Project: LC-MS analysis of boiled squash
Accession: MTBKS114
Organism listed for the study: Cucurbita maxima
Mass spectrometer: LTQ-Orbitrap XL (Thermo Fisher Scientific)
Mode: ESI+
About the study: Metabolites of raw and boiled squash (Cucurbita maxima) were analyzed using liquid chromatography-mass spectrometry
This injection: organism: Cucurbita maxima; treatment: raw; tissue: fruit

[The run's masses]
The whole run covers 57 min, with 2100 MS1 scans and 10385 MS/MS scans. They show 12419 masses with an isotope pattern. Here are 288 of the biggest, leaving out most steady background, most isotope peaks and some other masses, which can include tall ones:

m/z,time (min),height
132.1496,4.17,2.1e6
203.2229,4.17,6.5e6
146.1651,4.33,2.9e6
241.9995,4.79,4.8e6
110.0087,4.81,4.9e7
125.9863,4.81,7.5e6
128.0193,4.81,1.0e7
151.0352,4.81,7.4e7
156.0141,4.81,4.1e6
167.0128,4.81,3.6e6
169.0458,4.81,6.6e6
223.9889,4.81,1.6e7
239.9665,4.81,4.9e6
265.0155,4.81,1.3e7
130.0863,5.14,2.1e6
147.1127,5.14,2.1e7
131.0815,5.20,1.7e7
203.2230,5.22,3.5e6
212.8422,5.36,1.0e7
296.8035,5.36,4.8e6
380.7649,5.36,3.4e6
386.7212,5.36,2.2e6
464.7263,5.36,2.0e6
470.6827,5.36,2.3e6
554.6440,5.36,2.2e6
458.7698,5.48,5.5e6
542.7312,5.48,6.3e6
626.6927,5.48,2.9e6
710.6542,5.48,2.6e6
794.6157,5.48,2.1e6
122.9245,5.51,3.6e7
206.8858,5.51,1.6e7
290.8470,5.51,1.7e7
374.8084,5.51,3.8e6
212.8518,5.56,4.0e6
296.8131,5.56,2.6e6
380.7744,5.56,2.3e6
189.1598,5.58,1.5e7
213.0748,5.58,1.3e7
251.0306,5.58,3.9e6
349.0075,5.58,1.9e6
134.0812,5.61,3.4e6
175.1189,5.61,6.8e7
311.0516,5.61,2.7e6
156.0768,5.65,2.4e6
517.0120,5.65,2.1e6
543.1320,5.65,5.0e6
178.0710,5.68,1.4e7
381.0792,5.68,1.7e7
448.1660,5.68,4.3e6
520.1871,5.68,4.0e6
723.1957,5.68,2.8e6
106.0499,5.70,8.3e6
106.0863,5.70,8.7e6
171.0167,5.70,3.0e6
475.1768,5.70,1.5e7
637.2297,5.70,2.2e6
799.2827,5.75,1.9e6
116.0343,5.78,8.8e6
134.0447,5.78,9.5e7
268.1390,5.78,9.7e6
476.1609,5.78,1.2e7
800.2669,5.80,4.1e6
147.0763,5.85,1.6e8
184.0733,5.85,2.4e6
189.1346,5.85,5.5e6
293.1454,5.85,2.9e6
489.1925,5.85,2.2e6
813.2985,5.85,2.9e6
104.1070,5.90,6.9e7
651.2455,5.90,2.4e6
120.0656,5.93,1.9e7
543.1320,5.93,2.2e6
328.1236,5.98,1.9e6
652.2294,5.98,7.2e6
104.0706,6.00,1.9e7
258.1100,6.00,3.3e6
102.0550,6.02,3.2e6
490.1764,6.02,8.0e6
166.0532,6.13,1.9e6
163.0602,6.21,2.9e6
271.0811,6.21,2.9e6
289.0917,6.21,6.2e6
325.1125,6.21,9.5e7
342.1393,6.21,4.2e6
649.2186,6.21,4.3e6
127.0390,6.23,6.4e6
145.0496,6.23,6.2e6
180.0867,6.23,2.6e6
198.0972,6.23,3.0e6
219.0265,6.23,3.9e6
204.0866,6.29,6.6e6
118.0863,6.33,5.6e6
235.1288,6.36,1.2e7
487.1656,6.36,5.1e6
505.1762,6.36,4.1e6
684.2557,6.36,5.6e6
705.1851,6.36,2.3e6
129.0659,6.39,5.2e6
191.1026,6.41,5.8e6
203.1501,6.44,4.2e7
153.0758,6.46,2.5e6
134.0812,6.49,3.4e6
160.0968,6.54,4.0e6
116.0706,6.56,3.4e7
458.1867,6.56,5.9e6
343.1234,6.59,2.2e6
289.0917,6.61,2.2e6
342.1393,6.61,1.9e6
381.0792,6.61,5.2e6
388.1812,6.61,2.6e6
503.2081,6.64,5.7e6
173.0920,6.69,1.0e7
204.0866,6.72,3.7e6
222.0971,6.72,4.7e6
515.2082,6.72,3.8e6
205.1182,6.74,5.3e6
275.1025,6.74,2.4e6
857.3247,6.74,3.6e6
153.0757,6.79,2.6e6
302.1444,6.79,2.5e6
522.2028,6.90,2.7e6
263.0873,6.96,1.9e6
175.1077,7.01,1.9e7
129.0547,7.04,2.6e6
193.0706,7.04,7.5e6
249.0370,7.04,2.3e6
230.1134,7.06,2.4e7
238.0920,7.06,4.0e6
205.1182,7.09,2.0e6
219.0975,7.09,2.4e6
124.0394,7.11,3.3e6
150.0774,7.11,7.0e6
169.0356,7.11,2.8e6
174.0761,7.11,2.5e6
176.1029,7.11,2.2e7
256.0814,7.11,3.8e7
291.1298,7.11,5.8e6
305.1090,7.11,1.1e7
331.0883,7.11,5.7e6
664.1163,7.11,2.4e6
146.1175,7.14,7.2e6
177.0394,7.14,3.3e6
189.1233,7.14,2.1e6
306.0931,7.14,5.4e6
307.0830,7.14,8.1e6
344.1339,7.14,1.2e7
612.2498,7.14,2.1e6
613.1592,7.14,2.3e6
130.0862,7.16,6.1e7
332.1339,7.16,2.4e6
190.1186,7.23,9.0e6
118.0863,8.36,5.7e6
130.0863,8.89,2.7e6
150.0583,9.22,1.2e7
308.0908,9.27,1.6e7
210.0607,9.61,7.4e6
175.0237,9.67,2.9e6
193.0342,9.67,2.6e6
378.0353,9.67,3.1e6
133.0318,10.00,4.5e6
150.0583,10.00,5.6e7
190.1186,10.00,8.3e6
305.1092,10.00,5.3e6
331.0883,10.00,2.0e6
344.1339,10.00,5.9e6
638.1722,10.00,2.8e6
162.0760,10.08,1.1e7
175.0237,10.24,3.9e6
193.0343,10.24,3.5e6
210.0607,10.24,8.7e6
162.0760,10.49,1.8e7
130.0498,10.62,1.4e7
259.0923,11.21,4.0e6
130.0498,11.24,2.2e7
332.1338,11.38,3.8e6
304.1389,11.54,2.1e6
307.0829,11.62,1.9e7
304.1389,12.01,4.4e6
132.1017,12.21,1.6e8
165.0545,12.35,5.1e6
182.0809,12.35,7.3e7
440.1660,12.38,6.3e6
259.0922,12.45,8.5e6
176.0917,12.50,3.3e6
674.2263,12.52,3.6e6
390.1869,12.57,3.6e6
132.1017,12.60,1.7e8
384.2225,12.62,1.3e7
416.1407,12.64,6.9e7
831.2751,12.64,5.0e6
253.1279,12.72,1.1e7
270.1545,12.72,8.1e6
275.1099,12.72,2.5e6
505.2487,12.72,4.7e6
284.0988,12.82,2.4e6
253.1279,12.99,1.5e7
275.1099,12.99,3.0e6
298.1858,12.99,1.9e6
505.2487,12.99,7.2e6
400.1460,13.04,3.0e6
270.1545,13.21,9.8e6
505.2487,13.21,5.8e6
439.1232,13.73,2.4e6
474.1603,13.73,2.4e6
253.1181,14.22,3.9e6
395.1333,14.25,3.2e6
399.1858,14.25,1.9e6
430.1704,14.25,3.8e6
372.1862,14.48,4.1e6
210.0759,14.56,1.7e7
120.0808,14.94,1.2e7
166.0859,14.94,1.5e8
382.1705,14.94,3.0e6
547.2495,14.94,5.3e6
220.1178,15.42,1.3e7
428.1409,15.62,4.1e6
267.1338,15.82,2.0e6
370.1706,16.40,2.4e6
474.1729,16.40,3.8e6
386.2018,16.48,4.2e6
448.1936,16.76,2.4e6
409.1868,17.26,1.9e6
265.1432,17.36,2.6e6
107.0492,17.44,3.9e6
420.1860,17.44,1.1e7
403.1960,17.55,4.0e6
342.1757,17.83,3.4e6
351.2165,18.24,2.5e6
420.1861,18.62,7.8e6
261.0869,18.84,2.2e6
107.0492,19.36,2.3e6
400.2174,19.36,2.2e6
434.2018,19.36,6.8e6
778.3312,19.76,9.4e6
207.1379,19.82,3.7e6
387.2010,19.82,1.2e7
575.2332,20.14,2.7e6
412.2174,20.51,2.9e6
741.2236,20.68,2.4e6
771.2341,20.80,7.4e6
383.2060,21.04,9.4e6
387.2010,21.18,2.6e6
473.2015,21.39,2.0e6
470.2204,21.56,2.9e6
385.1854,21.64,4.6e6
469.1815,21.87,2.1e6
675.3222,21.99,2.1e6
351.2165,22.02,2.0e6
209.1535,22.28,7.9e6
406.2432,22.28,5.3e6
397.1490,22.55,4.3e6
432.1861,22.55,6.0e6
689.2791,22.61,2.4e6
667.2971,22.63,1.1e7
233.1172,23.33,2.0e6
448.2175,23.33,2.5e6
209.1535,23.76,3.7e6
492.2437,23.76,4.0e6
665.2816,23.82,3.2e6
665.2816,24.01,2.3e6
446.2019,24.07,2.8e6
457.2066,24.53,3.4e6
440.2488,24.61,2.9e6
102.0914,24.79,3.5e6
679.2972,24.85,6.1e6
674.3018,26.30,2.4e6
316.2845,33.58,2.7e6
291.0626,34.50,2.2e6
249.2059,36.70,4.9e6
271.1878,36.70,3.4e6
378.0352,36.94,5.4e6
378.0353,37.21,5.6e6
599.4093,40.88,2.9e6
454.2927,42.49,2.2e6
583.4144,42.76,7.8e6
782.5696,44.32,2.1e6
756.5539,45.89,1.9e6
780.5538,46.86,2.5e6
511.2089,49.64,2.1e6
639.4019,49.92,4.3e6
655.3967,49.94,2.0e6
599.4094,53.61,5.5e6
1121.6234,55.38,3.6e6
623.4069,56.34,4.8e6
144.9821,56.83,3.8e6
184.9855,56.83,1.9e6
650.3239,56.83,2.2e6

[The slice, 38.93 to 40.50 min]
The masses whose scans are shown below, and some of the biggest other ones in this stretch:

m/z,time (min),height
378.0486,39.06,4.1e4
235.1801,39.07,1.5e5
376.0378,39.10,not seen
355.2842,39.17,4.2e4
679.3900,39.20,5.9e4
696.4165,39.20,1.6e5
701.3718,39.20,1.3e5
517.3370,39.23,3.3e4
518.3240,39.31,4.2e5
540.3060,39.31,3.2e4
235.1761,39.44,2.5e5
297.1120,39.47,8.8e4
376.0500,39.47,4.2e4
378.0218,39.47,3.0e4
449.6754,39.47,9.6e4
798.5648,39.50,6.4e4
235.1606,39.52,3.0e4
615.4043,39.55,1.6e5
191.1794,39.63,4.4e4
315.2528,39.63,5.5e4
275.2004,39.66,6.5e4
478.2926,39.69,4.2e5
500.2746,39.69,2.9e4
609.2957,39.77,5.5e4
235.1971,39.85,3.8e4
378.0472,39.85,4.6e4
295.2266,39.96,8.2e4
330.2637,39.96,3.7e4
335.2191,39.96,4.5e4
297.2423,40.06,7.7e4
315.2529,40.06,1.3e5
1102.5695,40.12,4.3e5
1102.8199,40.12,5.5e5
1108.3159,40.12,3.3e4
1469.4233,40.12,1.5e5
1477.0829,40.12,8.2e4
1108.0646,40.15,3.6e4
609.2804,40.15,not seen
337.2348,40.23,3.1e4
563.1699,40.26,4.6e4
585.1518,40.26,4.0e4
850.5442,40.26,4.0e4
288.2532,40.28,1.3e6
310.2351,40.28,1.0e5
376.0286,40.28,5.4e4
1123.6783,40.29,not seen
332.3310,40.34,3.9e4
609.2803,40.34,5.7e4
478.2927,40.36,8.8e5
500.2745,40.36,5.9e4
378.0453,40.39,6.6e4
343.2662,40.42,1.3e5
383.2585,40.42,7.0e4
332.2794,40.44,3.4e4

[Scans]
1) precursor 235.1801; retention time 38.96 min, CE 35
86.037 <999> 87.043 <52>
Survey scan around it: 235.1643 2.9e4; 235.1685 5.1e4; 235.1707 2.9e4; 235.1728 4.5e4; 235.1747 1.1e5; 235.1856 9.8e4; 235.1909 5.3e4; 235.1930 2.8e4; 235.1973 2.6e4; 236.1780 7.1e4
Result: Tentative composition C14H23N2O+. Much of the strong signal is not assigned to this ion.

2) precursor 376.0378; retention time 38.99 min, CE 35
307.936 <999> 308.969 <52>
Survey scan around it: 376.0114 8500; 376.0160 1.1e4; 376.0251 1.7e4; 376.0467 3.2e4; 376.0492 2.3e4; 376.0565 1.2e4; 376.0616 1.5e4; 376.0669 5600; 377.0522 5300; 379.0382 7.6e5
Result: Tentative composition C15H17Cl3N3O2+. This scan alone may not settle the call. Much of the strong signal is not assigned to this ion.

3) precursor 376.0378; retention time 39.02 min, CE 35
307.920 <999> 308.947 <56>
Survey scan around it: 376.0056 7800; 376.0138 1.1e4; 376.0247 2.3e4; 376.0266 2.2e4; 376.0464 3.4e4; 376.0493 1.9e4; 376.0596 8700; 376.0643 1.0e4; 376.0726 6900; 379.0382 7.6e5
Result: Tentative composition C15H17Cl3N3O2+. This scan alone may not settle the call. Much of the strong signal is not assigned to this ion.

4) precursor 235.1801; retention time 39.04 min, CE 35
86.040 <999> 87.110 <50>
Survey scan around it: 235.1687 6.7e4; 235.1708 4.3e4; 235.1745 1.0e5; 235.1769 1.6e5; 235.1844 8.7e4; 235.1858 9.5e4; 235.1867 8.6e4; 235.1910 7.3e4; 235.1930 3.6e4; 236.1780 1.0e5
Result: Tentative composition C14H23N2O+. Much of the strong signal is not assigned to this ion.

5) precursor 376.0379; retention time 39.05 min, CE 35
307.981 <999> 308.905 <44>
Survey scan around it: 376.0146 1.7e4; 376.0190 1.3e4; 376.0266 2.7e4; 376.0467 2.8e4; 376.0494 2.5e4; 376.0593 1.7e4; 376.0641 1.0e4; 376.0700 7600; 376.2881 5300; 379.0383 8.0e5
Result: Tentative composition C15H17Cl3N3O2+. This scan alone may not settle the call.

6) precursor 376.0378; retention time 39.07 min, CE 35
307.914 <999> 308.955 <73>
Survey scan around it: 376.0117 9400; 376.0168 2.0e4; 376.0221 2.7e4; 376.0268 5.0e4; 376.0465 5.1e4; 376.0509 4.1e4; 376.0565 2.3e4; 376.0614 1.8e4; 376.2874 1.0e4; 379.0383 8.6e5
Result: Tentative composition C15H17Cl3N3O2+. This scan alone may not settle the call. Much of the strong signal is not assigned to this ion.

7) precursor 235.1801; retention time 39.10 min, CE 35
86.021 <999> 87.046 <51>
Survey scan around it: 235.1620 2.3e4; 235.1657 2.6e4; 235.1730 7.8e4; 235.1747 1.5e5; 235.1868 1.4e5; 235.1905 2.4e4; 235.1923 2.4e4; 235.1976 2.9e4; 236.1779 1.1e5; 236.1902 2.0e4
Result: Tentative composition C14H23N2O+. Much of the strong signal is not assigned to this ion.

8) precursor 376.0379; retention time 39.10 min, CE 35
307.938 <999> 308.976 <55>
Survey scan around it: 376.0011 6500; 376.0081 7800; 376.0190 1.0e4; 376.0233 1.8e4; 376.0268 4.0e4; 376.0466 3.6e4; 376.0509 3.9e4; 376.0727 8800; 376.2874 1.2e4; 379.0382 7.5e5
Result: Ion formula C15H17Cl3N3O2+; adduct and structure open. This scan alone may not settle the call. Much of the strong signal is not assigned to this ion.

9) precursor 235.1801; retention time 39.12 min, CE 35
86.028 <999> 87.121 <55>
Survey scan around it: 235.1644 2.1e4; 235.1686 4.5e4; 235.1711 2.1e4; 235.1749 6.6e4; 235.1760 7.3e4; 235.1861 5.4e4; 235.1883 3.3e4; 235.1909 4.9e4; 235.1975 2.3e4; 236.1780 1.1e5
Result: Tentative composition C14H23N2O+. Much of the strong signal is not assigned to this ion.

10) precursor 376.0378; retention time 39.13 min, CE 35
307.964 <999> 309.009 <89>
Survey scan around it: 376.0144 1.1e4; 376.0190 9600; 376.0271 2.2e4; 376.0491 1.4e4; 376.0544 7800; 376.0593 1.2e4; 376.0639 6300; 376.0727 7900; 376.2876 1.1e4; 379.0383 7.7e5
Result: Tentatively Prochloraz, CCCN(CCOc1c(Cl)cc(Cl)cc1Cl)C(=O)n1ccnc1 (C15H16Cl3N3O2, [M+H]+). Class: Phenol ethers. This scan alone may not settle the call.
Chance of each structure for C15H16Cl3N3O2 [M+H]+: Prochloraz, CCCN(CCOc1c(Cl)cc(Cl)cc1Cl)C(=O)n1ccnc1 (0.68) | not listed (0.32)

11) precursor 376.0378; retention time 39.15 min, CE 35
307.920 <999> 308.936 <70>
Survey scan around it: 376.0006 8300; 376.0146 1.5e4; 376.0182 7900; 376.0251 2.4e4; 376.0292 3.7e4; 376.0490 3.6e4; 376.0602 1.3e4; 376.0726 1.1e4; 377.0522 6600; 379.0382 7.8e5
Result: Ion formula C15H17Cl3N3O2+; adduct and structure open. This scan alone may not settle the call. Much of the strong signal is not assigned to this ion.

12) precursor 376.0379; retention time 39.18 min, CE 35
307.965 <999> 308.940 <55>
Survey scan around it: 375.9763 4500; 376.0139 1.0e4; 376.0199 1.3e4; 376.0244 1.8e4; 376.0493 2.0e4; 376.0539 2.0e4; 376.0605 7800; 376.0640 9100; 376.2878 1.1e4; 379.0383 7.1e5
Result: Tentatively Prochloraz, CCCN(CCOc1c(Cl)cc(Cl)cc1Cl)C(=O)n1ccnc1 (C15H16Cl3N3O2, [M+H]+). Class: Phenol ethers. This scan alone may not settle the call.
Chance of each structure for C15H16Cl3N3O2 [M+H]+: Prochloraz, CCCN(CCOc1c(Cl)cc(Cl)cc1Cl)C(=O)n1ccnc1 (0.69) | not listed (0.31)

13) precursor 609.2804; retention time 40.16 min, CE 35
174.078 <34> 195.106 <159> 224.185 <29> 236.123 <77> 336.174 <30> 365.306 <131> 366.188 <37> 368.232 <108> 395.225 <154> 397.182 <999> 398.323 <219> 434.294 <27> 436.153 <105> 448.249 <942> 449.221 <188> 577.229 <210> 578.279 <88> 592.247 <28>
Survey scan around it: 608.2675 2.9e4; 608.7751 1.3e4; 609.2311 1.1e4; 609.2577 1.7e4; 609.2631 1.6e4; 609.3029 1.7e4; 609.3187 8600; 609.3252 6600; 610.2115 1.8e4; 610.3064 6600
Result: Tentatively Reserpine, COC(=O)C1C2CC3c4[nH]c5cc(OC)ccc5c4CCN3CC2CC(OC(=O)c2cc(OC)c(OC)c(OC)c2)C1OC (C33H40N2O9, [M+H]+). This scan alone may not settle the call.
Chance of each structure for C33H40N2O9 [M+H]+: Reserpine, COC(=O)C1C2CC3c4[nH]c5cc(OC)ccc5c4CCN3CC2CC(OC(=O)c2cc(OC)c(OC)c(OC)c2)C1OC (0.50) | Methoserpidine, COC(=O)C1C2CC3c4[nH]c5ccc(OC)cc5c4CCN3CC2CC(OC(=O)c2cc(OC)c(OC)c(OC)c2)C1OC (0.20) | not listed (0.30)

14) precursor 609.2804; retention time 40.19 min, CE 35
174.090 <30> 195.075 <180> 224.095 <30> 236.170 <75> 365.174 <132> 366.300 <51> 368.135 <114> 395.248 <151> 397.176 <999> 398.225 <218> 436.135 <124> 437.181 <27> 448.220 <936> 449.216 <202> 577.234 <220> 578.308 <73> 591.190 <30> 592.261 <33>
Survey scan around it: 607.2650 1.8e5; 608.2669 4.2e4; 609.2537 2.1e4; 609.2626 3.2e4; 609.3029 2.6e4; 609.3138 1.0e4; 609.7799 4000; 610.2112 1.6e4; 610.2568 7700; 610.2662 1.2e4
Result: Tentatively Reserpine, COC(=O)C1C2CC3c4[nH]c5cc(OC)ccc5c4CCN3CC2CC(OC(=O)c2cc(OC)c(OC)c(OC)c2)C1OC (C33H40N2O9, [M+H]+). This scan alone may not settle the call.
Chance of each structure for C33H40N2O9 [M+H]+: Reserpine, COC(=O)C1C2CC3c4[nH]c5cc(OC)ccc5c4CCN3CC2CC(OC(=O)c2cc(OC)c(OC)c(OC)c2)C1OC (0.51) | Methoserpidine, COC(=O)C1C2CC3c4[nH]c5ccc(OC)cc5c4CCN3CC2CC(OC(=O)c2cc(OC)c(OC)c(OC)c2)C1OC (0.18) | COC(=O)C1=C(OC)C(OC(=O)c2cc(OC)c(OC)c(OC)c2)CC2CN3CCC4c5ccc(OC)cc5NC4C3CC12 (0.03) | not listed (0.28)

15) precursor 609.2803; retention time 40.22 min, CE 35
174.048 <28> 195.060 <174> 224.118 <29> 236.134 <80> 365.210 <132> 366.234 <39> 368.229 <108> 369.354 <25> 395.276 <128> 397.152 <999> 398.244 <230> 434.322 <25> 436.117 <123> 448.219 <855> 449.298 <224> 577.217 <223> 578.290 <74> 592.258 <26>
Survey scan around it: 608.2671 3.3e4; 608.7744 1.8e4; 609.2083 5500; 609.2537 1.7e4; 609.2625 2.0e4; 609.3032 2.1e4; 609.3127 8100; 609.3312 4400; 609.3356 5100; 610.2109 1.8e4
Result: Tentative composition C33H41N2O9+.
Chance of each structure for C33H40N2O9 [M+H]+: Methoserpidine, COC(=O)C1C2CC3c4[nH]c5ccc(OC)cc5c4CCN3CC2CC(OC(=O)c2cc(OC)c(OC)c(OC)c2)C1OC (0.23) | Reserpine, COC(=O)C1C2CC3c4[nH]c5cc(OC)ccc5c4CCN3CC2CC(OC(=O)c2cc(OC)c(OC)c(OC)c2)C1OC (0.05) | not listed (0.72)

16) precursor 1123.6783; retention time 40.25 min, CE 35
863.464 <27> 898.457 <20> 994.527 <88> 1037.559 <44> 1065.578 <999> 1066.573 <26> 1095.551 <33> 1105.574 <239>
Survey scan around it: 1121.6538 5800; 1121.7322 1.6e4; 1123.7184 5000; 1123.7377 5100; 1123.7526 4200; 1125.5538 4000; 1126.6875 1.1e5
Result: Tentative composition C60H92N8NaO11+. This scan alone may not settle the call. Much of the strong signal is not assigned to this ion.

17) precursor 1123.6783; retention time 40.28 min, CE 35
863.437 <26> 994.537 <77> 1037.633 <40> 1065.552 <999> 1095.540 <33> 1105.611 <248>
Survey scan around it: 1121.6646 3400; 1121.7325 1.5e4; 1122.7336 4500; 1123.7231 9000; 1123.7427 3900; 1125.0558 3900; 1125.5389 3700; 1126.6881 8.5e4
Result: Tentative composition C60H92N8NaO11+. This scan alone may not settle the call. Much of the strong signal is not assigned to this ion.

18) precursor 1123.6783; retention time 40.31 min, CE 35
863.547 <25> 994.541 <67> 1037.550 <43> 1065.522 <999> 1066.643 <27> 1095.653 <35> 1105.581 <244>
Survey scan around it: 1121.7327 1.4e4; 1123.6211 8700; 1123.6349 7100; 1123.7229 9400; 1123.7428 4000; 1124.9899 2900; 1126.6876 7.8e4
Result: Tentative composition C60H92N8NaO11+. This scan alone may not settle the call. Much of the strong signal is not assigned to this ion.

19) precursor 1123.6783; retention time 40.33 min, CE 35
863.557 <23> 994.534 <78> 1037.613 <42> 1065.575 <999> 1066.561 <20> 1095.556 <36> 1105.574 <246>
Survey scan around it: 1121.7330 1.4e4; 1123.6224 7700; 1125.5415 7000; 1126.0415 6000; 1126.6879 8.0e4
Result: Tentative composition C60H92N8NaO11+. This scan alone may not settle the call. Much of the strong signal is not assigned to this ion.

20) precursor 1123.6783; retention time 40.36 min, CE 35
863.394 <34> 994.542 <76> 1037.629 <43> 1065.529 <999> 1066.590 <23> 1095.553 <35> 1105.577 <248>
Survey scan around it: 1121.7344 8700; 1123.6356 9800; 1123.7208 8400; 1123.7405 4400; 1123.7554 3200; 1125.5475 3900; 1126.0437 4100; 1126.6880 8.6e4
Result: Tentative composition C60H92N8NaO11+. This scan alone may not settle the call. Much of the strong signal is not assigned to this ion.

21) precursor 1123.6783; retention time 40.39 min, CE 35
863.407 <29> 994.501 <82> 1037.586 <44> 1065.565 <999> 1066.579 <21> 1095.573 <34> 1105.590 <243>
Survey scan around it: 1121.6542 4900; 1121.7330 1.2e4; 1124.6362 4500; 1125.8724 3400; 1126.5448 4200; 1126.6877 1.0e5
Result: Tentative composition C60H92N8NaO11+. This scan alone may not settle the call. Much of the strong signal is not assigned to this ion.

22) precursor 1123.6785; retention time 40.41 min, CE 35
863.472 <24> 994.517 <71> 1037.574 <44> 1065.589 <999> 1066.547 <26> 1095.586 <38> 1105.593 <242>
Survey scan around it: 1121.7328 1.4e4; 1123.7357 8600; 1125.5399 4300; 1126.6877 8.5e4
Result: Aureobasidin A, CCC(C)C1NC(=O)C2CCCN2C(=O)C(Cc2ccccc2)N(C)C(=O)C(Cc2ccccc2)NC(=O)C(C(C)C)N(C)C(=O)C(C(C)CC)OC(=O)C(C(C)(C)O)N(C)C(=O)C(CC(C)C)NC(=O)C(C(C)C)N(C)C1=O or a close isomer (C60H92N8O11, [M+Na]+). This scan alone may not settle the call.

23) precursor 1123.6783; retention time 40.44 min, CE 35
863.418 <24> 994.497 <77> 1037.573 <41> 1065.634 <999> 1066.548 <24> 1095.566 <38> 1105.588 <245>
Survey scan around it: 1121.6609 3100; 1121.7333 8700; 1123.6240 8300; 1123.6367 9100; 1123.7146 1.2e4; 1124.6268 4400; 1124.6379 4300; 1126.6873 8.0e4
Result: [M+Na]+ of C60H92N8O11; probably Aureobasidin A, CCC(C)C1NC(=O)C2CCCN2C(=O)C(Cc2ccccc2)N(C)C(=O)C(Cc2ccccc2)NC(=O)C(C(C)C)N(C)C(=O)C(C(C)CC)OC(=O)C(C(C)(C)O)N(C)C(=O)C(CC(C)C)NC(=O)C(C(C)C)N(C)C1=O or a near isomer.
Chance of each structure for C60H92N8O11 [M+Na]+: Aureobasidin A, CCC(C)C1NC(=O)C2CCCN2C(=O)C(Cc2ccccc2)N(C)C(=O)C(Cc2ccccc2)NC(=O)C(C(C)C)N(C)C(=O)C(C(C)CC)OC(=O)C(C(C)(C)O)N(C)C(=O)C(CC(C)C)NC(=O)C(C(C)C)N(C)C1=O (0.45) | not listed (0.55)

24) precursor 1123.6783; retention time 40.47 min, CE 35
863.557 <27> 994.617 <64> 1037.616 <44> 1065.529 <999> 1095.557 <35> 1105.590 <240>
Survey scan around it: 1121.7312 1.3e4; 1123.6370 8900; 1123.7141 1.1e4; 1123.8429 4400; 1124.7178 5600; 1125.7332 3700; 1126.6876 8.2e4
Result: Tentative composition C60H92N8NaO11+. This scan alone may not settle the call. Much of the strong signal is not assigned to this ion.

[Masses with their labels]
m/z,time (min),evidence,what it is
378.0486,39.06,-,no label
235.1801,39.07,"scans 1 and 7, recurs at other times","tentatively C14H23N2O+ (the spectrum may be mixed) (perhaps background, or a peak's tail)"
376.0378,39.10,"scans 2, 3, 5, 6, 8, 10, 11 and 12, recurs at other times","tentatively Prochloraz, C15H16Cl3N3O2 [M+H]+ (not in the survey scan, so doubtful) (perhaps background, or a peak's tail)"
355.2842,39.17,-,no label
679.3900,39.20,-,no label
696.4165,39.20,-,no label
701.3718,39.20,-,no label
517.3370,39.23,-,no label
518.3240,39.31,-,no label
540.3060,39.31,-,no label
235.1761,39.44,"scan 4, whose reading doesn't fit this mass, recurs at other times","no label (perhaps background, or a peak's tail)"
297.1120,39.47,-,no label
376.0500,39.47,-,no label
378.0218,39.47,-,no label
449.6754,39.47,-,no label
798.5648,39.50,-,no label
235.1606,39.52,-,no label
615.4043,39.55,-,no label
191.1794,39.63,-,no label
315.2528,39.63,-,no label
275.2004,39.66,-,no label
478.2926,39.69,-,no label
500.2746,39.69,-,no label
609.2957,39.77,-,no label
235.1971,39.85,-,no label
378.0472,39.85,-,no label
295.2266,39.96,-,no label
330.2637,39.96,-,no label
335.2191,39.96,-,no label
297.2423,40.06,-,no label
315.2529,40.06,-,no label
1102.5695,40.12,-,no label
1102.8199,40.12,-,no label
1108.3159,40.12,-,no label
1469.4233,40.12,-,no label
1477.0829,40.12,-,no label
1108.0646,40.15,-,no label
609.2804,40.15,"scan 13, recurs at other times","tentatively Reserpine, C33H40N2O9 [M+H]+, often an added standard (not in the survey scan, so doubtful) (perhaps background, or a peak's tail)"
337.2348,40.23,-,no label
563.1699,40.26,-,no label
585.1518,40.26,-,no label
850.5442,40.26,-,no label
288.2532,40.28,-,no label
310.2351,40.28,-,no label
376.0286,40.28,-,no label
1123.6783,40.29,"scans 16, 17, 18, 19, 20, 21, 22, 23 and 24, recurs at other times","likely Aureobasidin A or an isomer, C60H92N8O11 [M+Na]+ (not in the survey scan, so doubtful) (perhaps background, or a peak's tail)"
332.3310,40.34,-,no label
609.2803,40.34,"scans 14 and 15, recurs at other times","tentatively Reserpine, C33H40N2O9 [M+H]+, often an added standard (perhaps background, or a peak's tail)"
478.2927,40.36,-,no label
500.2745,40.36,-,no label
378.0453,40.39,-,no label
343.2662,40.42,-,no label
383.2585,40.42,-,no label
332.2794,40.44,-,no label